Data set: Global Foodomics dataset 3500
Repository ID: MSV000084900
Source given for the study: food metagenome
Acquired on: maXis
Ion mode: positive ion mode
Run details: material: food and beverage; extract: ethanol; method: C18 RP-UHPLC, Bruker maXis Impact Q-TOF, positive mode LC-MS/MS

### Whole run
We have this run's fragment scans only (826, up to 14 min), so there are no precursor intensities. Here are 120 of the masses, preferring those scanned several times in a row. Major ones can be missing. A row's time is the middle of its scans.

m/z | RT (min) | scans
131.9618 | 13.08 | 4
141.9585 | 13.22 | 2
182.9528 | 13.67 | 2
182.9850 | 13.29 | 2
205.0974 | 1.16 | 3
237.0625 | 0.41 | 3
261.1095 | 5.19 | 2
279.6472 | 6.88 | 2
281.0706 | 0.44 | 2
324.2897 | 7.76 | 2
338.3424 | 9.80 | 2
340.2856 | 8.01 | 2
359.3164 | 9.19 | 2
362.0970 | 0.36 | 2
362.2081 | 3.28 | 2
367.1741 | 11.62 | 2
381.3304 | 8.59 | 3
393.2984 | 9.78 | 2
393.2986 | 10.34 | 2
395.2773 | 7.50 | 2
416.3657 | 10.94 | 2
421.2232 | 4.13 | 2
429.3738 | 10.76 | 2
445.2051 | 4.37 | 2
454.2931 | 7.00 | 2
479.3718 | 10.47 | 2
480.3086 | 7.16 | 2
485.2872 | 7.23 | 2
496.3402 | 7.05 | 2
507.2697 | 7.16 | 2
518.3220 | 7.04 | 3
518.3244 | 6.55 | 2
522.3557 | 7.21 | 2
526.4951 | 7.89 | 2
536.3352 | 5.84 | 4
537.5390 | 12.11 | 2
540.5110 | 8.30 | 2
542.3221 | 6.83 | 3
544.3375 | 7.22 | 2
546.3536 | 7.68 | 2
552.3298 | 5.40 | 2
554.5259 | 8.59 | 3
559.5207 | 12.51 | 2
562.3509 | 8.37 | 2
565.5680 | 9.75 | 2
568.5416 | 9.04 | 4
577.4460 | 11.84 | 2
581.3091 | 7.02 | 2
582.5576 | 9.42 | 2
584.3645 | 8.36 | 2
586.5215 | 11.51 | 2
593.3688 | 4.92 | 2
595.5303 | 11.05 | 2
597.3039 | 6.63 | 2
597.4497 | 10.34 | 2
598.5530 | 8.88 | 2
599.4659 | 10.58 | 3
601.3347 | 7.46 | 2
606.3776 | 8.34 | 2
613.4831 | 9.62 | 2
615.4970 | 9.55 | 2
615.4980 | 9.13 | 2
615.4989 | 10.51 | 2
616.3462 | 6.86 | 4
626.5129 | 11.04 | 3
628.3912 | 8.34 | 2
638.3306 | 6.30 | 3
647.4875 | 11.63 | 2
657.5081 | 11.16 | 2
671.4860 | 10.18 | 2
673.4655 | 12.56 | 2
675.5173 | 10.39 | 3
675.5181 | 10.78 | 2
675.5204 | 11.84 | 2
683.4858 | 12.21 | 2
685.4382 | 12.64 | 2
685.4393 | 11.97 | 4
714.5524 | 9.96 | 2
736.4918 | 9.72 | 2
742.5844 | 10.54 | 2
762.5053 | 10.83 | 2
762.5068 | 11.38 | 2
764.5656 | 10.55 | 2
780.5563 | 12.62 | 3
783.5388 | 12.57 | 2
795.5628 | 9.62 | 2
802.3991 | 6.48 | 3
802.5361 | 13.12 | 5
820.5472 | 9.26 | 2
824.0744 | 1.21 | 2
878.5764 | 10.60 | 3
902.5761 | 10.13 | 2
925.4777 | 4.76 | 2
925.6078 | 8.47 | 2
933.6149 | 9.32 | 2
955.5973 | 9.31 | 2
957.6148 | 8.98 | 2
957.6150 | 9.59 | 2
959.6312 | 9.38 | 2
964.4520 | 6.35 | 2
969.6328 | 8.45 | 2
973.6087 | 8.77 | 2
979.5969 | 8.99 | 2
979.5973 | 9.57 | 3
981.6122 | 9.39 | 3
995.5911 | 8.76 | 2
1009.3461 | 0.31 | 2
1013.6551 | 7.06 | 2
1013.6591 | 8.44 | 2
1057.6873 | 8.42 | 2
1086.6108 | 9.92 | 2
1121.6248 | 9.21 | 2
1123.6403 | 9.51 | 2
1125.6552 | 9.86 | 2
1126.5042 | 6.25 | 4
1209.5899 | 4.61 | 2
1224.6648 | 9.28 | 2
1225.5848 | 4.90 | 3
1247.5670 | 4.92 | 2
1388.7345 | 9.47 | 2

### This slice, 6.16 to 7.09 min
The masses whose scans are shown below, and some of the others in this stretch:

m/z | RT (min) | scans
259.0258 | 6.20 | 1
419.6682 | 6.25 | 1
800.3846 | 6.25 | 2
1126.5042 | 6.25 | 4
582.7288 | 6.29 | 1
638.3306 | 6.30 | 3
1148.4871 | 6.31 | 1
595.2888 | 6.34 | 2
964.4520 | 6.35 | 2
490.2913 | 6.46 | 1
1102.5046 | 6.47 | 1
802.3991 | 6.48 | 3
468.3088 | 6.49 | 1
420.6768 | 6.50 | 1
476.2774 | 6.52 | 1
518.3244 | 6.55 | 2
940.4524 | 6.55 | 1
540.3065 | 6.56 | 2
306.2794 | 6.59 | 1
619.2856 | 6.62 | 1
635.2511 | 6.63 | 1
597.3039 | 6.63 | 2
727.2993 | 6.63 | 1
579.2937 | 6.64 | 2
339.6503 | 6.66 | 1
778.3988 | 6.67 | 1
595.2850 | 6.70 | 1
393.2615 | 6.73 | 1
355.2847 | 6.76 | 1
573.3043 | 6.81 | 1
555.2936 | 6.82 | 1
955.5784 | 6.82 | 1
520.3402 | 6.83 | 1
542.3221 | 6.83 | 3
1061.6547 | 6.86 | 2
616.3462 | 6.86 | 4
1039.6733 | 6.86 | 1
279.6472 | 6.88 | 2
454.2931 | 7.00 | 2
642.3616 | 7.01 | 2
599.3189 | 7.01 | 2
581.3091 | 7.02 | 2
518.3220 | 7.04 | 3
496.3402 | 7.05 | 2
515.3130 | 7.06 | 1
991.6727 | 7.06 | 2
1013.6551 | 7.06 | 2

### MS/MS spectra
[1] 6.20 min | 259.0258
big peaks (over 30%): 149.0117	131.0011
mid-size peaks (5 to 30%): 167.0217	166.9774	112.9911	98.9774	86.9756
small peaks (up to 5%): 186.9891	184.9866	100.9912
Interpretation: Reads as metal adduct ion.

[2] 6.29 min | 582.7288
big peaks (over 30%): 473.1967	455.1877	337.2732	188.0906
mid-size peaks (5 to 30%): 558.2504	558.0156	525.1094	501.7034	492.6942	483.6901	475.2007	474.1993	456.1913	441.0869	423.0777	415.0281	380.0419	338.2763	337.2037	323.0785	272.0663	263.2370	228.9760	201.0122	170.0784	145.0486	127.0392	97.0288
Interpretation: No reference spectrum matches. Formula: undetermined. By mass alone: 127.0392 C6H7O3+, 97.0288 C5H5O2+.

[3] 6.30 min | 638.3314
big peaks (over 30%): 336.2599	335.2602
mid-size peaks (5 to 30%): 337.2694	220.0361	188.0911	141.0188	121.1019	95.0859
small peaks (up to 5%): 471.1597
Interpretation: Likely formula C29H52NO12P ([M+H]+, ion C29H53NO12P+).
Peak formulas, by exact mass: m/z 335.2602 C24H33N+• | m/z 220.0361 C11H8O5+• | m/z 188.0911 C8H14NO4+ | m/z 141.0188 C6H5O4+ | m/z 121.1019 C9H13+ | m/z 95.0859 C7H11+

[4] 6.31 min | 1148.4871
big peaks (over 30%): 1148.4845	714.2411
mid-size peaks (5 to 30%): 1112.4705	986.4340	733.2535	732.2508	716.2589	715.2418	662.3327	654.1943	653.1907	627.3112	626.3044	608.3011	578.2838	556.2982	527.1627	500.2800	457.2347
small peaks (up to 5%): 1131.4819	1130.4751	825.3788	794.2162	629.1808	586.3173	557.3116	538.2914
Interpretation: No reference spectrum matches. Formula: undetermined. Mass differences fit H2O to 1130.4751, C6H10O5 to 986.4340.

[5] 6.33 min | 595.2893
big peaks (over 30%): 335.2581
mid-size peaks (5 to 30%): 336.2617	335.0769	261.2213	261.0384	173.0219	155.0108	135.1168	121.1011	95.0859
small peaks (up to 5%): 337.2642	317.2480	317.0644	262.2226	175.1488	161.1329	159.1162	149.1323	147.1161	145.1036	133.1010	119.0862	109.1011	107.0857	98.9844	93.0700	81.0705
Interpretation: Likely the lipid LPI 18:3 (C27H47O12P, [M+H]+).
Peak formulas, by exact mass: m/z 335.2581 C21H35O3+ | m/z 317.2480 C21H33O2+ | m/z 261.2213 C18H29O+ | m/z 173.0219 C3H10O6P+ | m/z 155.0108 C3H8O5P+ | m/z 135.1168 C10H15+ | m/z 121.1011 C9H13+ | m/z 98.9844 H4O4P+ | m/z 95.0859 C7H11+

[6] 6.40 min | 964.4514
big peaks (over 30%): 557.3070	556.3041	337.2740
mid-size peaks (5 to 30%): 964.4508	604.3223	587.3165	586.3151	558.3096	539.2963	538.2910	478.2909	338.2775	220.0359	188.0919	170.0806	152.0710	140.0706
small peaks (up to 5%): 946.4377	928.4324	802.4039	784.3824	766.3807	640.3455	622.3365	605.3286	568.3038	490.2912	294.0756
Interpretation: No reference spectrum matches. Formula: undetermined. By mass alone: 152.0710 C8H10NO2+, 140.0706 C7H10NO2+.

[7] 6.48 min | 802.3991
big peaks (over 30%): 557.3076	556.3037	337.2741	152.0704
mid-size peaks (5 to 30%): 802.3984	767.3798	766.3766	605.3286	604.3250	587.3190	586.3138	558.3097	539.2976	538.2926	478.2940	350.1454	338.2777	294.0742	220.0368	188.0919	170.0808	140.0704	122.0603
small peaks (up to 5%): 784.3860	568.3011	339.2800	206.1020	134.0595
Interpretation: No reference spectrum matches. Formula: undetermined. By mass alone: 152.0704 C8H10NO2+, 140.0704 C7H10NO2+, 122.0603 C7H8NO+.

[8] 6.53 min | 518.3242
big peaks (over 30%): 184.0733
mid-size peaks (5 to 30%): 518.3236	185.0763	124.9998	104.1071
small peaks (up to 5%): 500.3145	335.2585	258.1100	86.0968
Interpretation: [M+H]+ of LPC 18:3, C26H48NO7P (rule-based lipid annotation).
Peak formulas, by exact mass: m/z 518.3236 C26H49NO7P+ (precursor) | m/z 500.3145 C26H47NO6P+ (H2O lost) | m/z 184.0733 C5H15NO4P+ | m/z 124.9998 C2H6O4P+ | m/z 104.1071 C5H14NO+ | m/z 86.0968 C5H12N+

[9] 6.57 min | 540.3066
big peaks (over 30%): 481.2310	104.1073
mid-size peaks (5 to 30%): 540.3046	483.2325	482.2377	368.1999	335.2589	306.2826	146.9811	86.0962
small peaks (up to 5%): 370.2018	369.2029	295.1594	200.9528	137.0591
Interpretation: Comes out with scan 8, and the two masses fit one molecule, C26H48NO7P, as [M+H]+ there and [M+Na]+ here. The ion is then C26H48NNaO7P+.

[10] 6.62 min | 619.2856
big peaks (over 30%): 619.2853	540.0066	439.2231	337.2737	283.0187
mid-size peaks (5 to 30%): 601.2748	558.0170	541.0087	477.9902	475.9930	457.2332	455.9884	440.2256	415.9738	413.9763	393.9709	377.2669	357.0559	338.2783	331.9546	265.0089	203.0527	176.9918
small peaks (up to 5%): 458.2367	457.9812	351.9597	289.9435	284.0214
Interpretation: Likely the lipid LPI 18:2 (C27H49O12P, [M+Na]+).
Peak formulas, by exact mass: m/z 619.2853 C27H49NaO12P+ (precursor) | m/z 601.2748 C27H47NaO11P+ (H2O lost) | m/z 457.2332 C21H39NaO7P+ | m/z 439.2231 C21H37NaO6P+ | m/z 377.2669 C21H38NaO4+ | m/z 357.0559 C9H19NaO11P+ | m/z 337.2737 C21H37O3+ | m/z 283.0187 C6H13NaO9P+ | m/z 265.0089 C6H11NaO8P+ | m/z 203.0527 C6H12NaO6+ | m/z 176.9918 C3H7NaO5P+

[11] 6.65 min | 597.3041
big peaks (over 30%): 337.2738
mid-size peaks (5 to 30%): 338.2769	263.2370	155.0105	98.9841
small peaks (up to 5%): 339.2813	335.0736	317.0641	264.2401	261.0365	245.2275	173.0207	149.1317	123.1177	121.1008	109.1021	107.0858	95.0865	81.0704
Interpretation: Elutes with scan 10, and the two masses fit one molecule, C27H49O12P, as [M+Na]+ there and [M+H]+ here. A weak lead: LPI 18:2, C27H49O12P, [M+H]+.
Peak formulas, by exact mass: m/z 337.2738 C21H37O3+ | m/z 263.2370 C18H31O+ | m/z 261.0365 C6H14O9P+ | m/z 173.0207 C3H10O6P+ | m/z 155.0105 C3H8O5P+ | m/z 98.9841 H4O4P+

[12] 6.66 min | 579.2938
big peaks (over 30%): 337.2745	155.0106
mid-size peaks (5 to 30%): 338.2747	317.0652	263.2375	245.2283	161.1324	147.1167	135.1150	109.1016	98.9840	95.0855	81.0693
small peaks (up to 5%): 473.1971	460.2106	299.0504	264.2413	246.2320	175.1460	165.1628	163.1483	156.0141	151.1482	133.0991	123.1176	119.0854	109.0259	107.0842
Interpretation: Ion formula probably C27H48O11P+. Class: Glycerophospholipids.
Peak formulas, by exact mass: m/z 337.2745 C21H37O3+ | m/z 317.0652 C16H13O7+ | m/z 263.2375 C18H31O+ | m/z 163.1483 C12H19+ | m/z 161.1324 C12H17+ | m/z 155.0106 C3H8O5P+ | m/z 147.1167 C11H15+ | m/z 123.1176 C9H15+ | m/z 109.1016 C8H13+ | m/z 98.9840 H4O4P+ | m/z 95.0855 C7H11+ | m/z 81.0693 C6H9+

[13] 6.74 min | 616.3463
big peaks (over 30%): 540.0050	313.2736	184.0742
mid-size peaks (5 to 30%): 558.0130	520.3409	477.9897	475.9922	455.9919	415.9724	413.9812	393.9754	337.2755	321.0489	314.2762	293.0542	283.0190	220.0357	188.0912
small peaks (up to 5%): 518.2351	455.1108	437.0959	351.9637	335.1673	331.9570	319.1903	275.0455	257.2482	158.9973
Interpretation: Likely formula C27H54NO12P ([M+H]+, ion C27H55NO12P+).
Peak formulas, by exact mass: m/z 520.3409 C26H51NO7P+ (CH4O5 lost) | m/z 313.2736 C19H37O3+ | m/z 257.2482 C16H33O2+ | m/z 188.0912 C8H14NO4+ | m/z 184.0742 C5H15NO4P+
Ranked candidates for C27H54NO12P [M+H]+: 20% CCCCCCCCCCCCCCCC(=O)OCC(O)COP(=O)(O)OCCNCC1(O)OCC(O)C(O)C1O | 13% CCCCCCCCCCCCCCCC(=O)OC(CO)COP(=O)(O)OCCNCC1(O)OCC(O)C(O)C1O | 67% other

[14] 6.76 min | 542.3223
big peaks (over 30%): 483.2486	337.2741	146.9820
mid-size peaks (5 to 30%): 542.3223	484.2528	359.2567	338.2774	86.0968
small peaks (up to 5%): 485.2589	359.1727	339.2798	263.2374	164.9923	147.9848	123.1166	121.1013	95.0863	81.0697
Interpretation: Likely formula C26H50NO7P ([M+Na]+, ion C26H50NNaO7P+).
Peak formulas, by exact mass: m/z 542.3223 C26H50NNaO7P+ (precursor) | m/z 483.2486 C23H41NaO7P+ (C3H9N lost) | m/z 359.2567 C21H36NaO3+ | m/z 337.2741 C21H37O3+ | m/z 146.9820 C2H5NaO4P+ | m/z 86.0968 C5H12N+

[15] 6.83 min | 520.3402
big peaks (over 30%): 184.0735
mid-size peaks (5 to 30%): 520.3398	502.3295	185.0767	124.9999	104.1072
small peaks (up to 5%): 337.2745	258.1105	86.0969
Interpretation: Comes out with scan 14, and the two masses fit one molecule, C26H50NO7P, as [M+Na]+ there and [M+H]+ here. LPC 18:2, C26H50NO7P, [M+H]+; lysophosphatidylcholine by its class-specific fragments. Double-bond position and branching are not determined.
Peak formulas, by exact mass: m/z 520.3398 C26H51NO7P+ (precursor) | m/z 502.3295 C26H49NO6P+ (H2O lost) | m/z 184.0735 C5H15NO4P+ | m/z 124.9999 C2H6O4P+ | m/z 104.1072 C5H14NO+ | m/z 86.0969 C5H12N+

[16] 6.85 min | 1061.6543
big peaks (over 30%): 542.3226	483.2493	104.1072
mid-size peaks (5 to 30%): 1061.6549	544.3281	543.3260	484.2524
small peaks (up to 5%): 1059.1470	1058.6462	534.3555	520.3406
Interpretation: Appears at about the same time as scan 15, and the two masses fit one molecule, C26H50NO7P, as [M+H]+ there and [2M+Na]+ here. So this ion is probably C52H100N2NaO14P2+.

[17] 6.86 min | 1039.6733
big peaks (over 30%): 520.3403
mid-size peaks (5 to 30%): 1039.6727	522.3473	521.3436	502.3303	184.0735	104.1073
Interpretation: Elutes with scan 15, and the two masses fit one molecule, C26H50NO7P, as [M+H]+ there and [2M+H]+ here. That would make the ion C52H101N2O14P2+.

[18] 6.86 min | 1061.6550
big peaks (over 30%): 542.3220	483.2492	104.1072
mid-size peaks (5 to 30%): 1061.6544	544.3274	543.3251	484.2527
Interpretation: Elutes with scan 15, and together they fit one molecule, C26H50NO7P, as [M+H]+ there and [2M+Na]+ here. The ion is then C52H100N2NaO14P2+.

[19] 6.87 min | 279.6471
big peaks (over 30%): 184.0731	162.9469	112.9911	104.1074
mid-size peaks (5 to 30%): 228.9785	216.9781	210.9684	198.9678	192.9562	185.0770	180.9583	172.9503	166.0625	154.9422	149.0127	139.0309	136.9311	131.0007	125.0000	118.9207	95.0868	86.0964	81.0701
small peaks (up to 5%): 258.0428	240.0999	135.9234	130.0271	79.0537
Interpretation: Reads as inorganic or metal-containing ion. This scan alone may not settle the call.

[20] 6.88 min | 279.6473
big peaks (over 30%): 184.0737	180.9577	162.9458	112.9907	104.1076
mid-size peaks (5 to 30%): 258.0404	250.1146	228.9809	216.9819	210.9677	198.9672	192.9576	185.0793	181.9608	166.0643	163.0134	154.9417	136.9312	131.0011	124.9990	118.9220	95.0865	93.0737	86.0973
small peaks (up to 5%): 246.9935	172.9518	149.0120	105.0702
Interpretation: Reads as inorganic or metal-containing ion. This scan alone may not settle the call.

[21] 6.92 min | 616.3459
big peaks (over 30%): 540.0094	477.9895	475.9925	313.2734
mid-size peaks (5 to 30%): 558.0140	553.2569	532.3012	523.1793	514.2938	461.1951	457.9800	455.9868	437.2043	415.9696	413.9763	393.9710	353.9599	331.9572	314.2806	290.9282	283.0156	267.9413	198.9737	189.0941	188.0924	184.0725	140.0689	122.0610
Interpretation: Likely formula C27H54NO12P ([M+H]+, ion C27H55NO12P+). Some main peaks are unassigned, so the spectrum may be mixed.

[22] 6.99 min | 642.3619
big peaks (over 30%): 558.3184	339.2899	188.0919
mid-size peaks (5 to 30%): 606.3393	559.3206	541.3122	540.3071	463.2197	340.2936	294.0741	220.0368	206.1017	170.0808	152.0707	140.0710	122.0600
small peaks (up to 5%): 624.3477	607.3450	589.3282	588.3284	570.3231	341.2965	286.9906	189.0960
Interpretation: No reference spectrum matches. Formula: undetermined. By mass alone: 152.0707 C8H10NO2+, 140.0710 C7H10NO2+, 122.0600 C7H8NO+.

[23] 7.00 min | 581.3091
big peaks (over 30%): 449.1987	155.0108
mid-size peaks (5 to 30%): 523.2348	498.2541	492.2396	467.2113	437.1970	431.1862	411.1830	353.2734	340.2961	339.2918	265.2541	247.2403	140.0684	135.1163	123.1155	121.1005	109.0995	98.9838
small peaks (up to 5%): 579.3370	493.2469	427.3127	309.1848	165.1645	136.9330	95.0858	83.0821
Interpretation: The ion is C27H50O11P+. This scan alone may not settle the call.

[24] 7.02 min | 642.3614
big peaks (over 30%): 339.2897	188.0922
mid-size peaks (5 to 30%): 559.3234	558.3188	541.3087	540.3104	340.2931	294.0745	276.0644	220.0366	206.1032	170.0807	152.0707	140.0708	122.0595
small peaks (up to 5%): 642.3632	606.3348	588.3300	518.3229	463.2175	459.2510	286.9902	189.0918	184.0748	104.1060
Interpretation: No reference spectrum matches. Formula: undetermined. By mass alone: 152.0707 C8H10NO2+, 140.0708 C7H10NO2+.

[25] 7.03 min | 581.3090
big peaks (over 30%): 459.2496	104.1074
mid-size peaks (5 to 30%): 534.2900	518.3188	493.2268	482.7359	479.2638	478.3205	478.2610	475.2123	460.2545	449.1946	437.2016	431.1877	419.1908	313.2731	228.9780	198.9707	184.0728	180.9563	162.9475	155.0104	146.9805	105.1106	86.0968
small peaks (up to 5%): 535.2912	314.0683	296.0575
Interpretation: Ion formula probably C27H50O11P+. This scan alone may not settle the call. Some main peaks are unassigned, so the spectrum may be mixed.

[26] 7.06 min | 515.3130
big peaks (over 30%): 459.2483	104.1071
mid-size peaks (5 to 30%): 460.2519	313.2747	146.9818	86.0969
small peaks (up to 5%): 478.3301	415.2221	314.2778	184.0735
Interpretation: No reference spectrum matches. Ranked ion formulas (unconfirmed): C29H43N2O6+, score 0.08. By mass alone: 104.1071 C5H14NO+, 86.0969 C5H12N+.

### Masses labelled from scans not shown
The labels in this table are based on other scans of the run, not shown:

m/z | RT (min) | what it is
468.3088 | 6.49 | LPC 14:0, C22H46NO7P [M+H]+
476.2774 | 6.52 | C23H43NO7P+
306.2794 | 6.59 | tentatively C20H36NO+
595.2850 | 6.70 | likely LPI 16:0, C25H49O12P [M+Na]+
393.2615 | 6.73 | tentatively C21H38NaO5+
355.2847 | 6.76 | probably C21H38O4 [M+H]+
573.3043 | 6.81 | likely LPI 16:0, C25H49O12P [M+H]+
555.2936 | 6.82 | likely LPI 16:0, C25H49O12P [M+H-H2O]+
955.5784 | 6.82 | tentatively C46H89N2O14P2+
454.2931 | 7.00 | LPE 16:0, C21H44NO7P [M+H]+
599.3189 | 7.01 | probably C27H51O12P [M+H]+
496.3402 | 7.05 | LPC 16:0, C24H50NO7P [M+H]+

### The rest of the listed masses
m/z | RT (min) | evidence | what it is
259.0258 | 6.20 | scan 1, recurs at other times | probably a metal adduct ion (perhaps background, or a peak's tail)
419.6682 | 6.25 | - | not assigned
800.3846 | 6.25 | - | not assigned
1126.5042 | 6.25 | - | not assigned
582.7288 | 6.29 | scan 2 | not assigned
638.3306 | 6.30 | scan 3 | probably C29H52NO12P [M+H]+
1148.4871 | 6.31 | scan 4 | not assigned
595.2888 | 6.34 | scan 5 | likely LPI 18:3, C27H47O12P [M+H]+
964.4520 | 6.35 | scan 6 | not assigned
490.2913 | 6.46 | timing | probably [M+Na]+ of the molecule that gives 468.3088 (LPC 14:0)
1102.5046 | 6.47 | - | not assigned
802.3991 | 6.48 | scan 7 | not assigned
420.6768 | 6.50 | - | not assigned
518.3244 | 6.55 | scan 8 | LPC 18:3, C26H48NO7P [M+H]+
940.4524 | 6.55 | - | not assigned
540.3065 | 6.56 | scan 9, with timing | probably [M+Na]+ of the molecule that gives 518.3244 (LPC 18:3)
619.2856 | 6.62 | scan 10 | likely LPI 18:2, C27H49O12P [M+Na]+
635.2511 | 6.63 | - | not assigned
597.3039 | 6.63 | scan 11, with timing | probably [M+H]+ of the molecule that gives 619.2856 (likely LPI 18:2)
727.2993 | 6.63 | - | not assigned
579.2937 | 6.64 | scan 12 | tentatively C27H48O11P+
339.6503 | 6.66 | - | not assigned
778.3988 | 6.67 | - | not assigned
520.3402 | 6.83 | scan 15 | LPC 18:2, C26H50NO7P [M+H]+
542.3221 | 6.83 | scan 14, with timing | probably [M+Na]+ of the molecule that gives 520.3402 (LPC 18:2)
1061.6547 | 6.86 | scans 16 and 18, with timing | probably [2M+Na]+ of the molecule that gives 520.3402 (LPC 18:2)
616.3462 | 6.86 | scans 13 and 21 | probably C27H54NO12P [M+H]+
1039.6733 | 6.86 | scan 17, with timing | probably [2M+H]+ of the molecule that gives 520.3402 (LPC 18:2)
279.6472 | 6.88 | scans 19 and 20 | probably an inorganic or metal-containing ion
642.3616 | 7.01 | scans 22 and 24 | not assigned
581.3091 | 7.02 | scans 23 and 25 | probably C27H50O11P+
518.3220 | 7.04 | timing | probably [M+Na]+ of the molecule that gives 496.3402 (LPC 16:0)
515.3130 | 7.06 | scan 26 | not assigned
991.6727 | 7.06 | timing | probably [2M+H]+ of the molecule that gives 496.3402 (LPC 16:0)
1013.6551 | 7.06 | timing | probably [2M+Na]+ of the molecule that gives 496.3402 (LPC 16:0)

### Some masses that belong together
- At 6.49 min, 2 masses probably come from one molecule, LPC 14:0 (C22H46NO7P): 468.3088 [M+H]+ and 490.2913 [M+Na]+.
- At 6.55 min, 2 masses probably come from one molecule, LPC 18:3 (C26H48NO7P): 518.3244 [M+H]+ and 540.3065 [M+Na]+.
- At 6.62 min, 2 masses probably come from one molecule, likely LPI 18:2 (C27H49O12P): 619.2856 [M+Na]+ and 597.3039 [M+H]+.
- At 6.83 min, 4 masses probably come from one molecule, LPC 18:2 (C26H50NO7P): 520.3402 [M+H]+, 542.3221 [M+Na]+, 1039.6733 [2M+H]+ and 1061.6547 [2M+Na]+.
- At 7.05 min, 4 masses probably come from one molecule, LPC 16:0 (C24H50NO7P): 496.3402 [M+H]+, 518.3220 [M+Na]+, 991.6727 [2M+H]+ and 1013.6551 [2M+Na]+.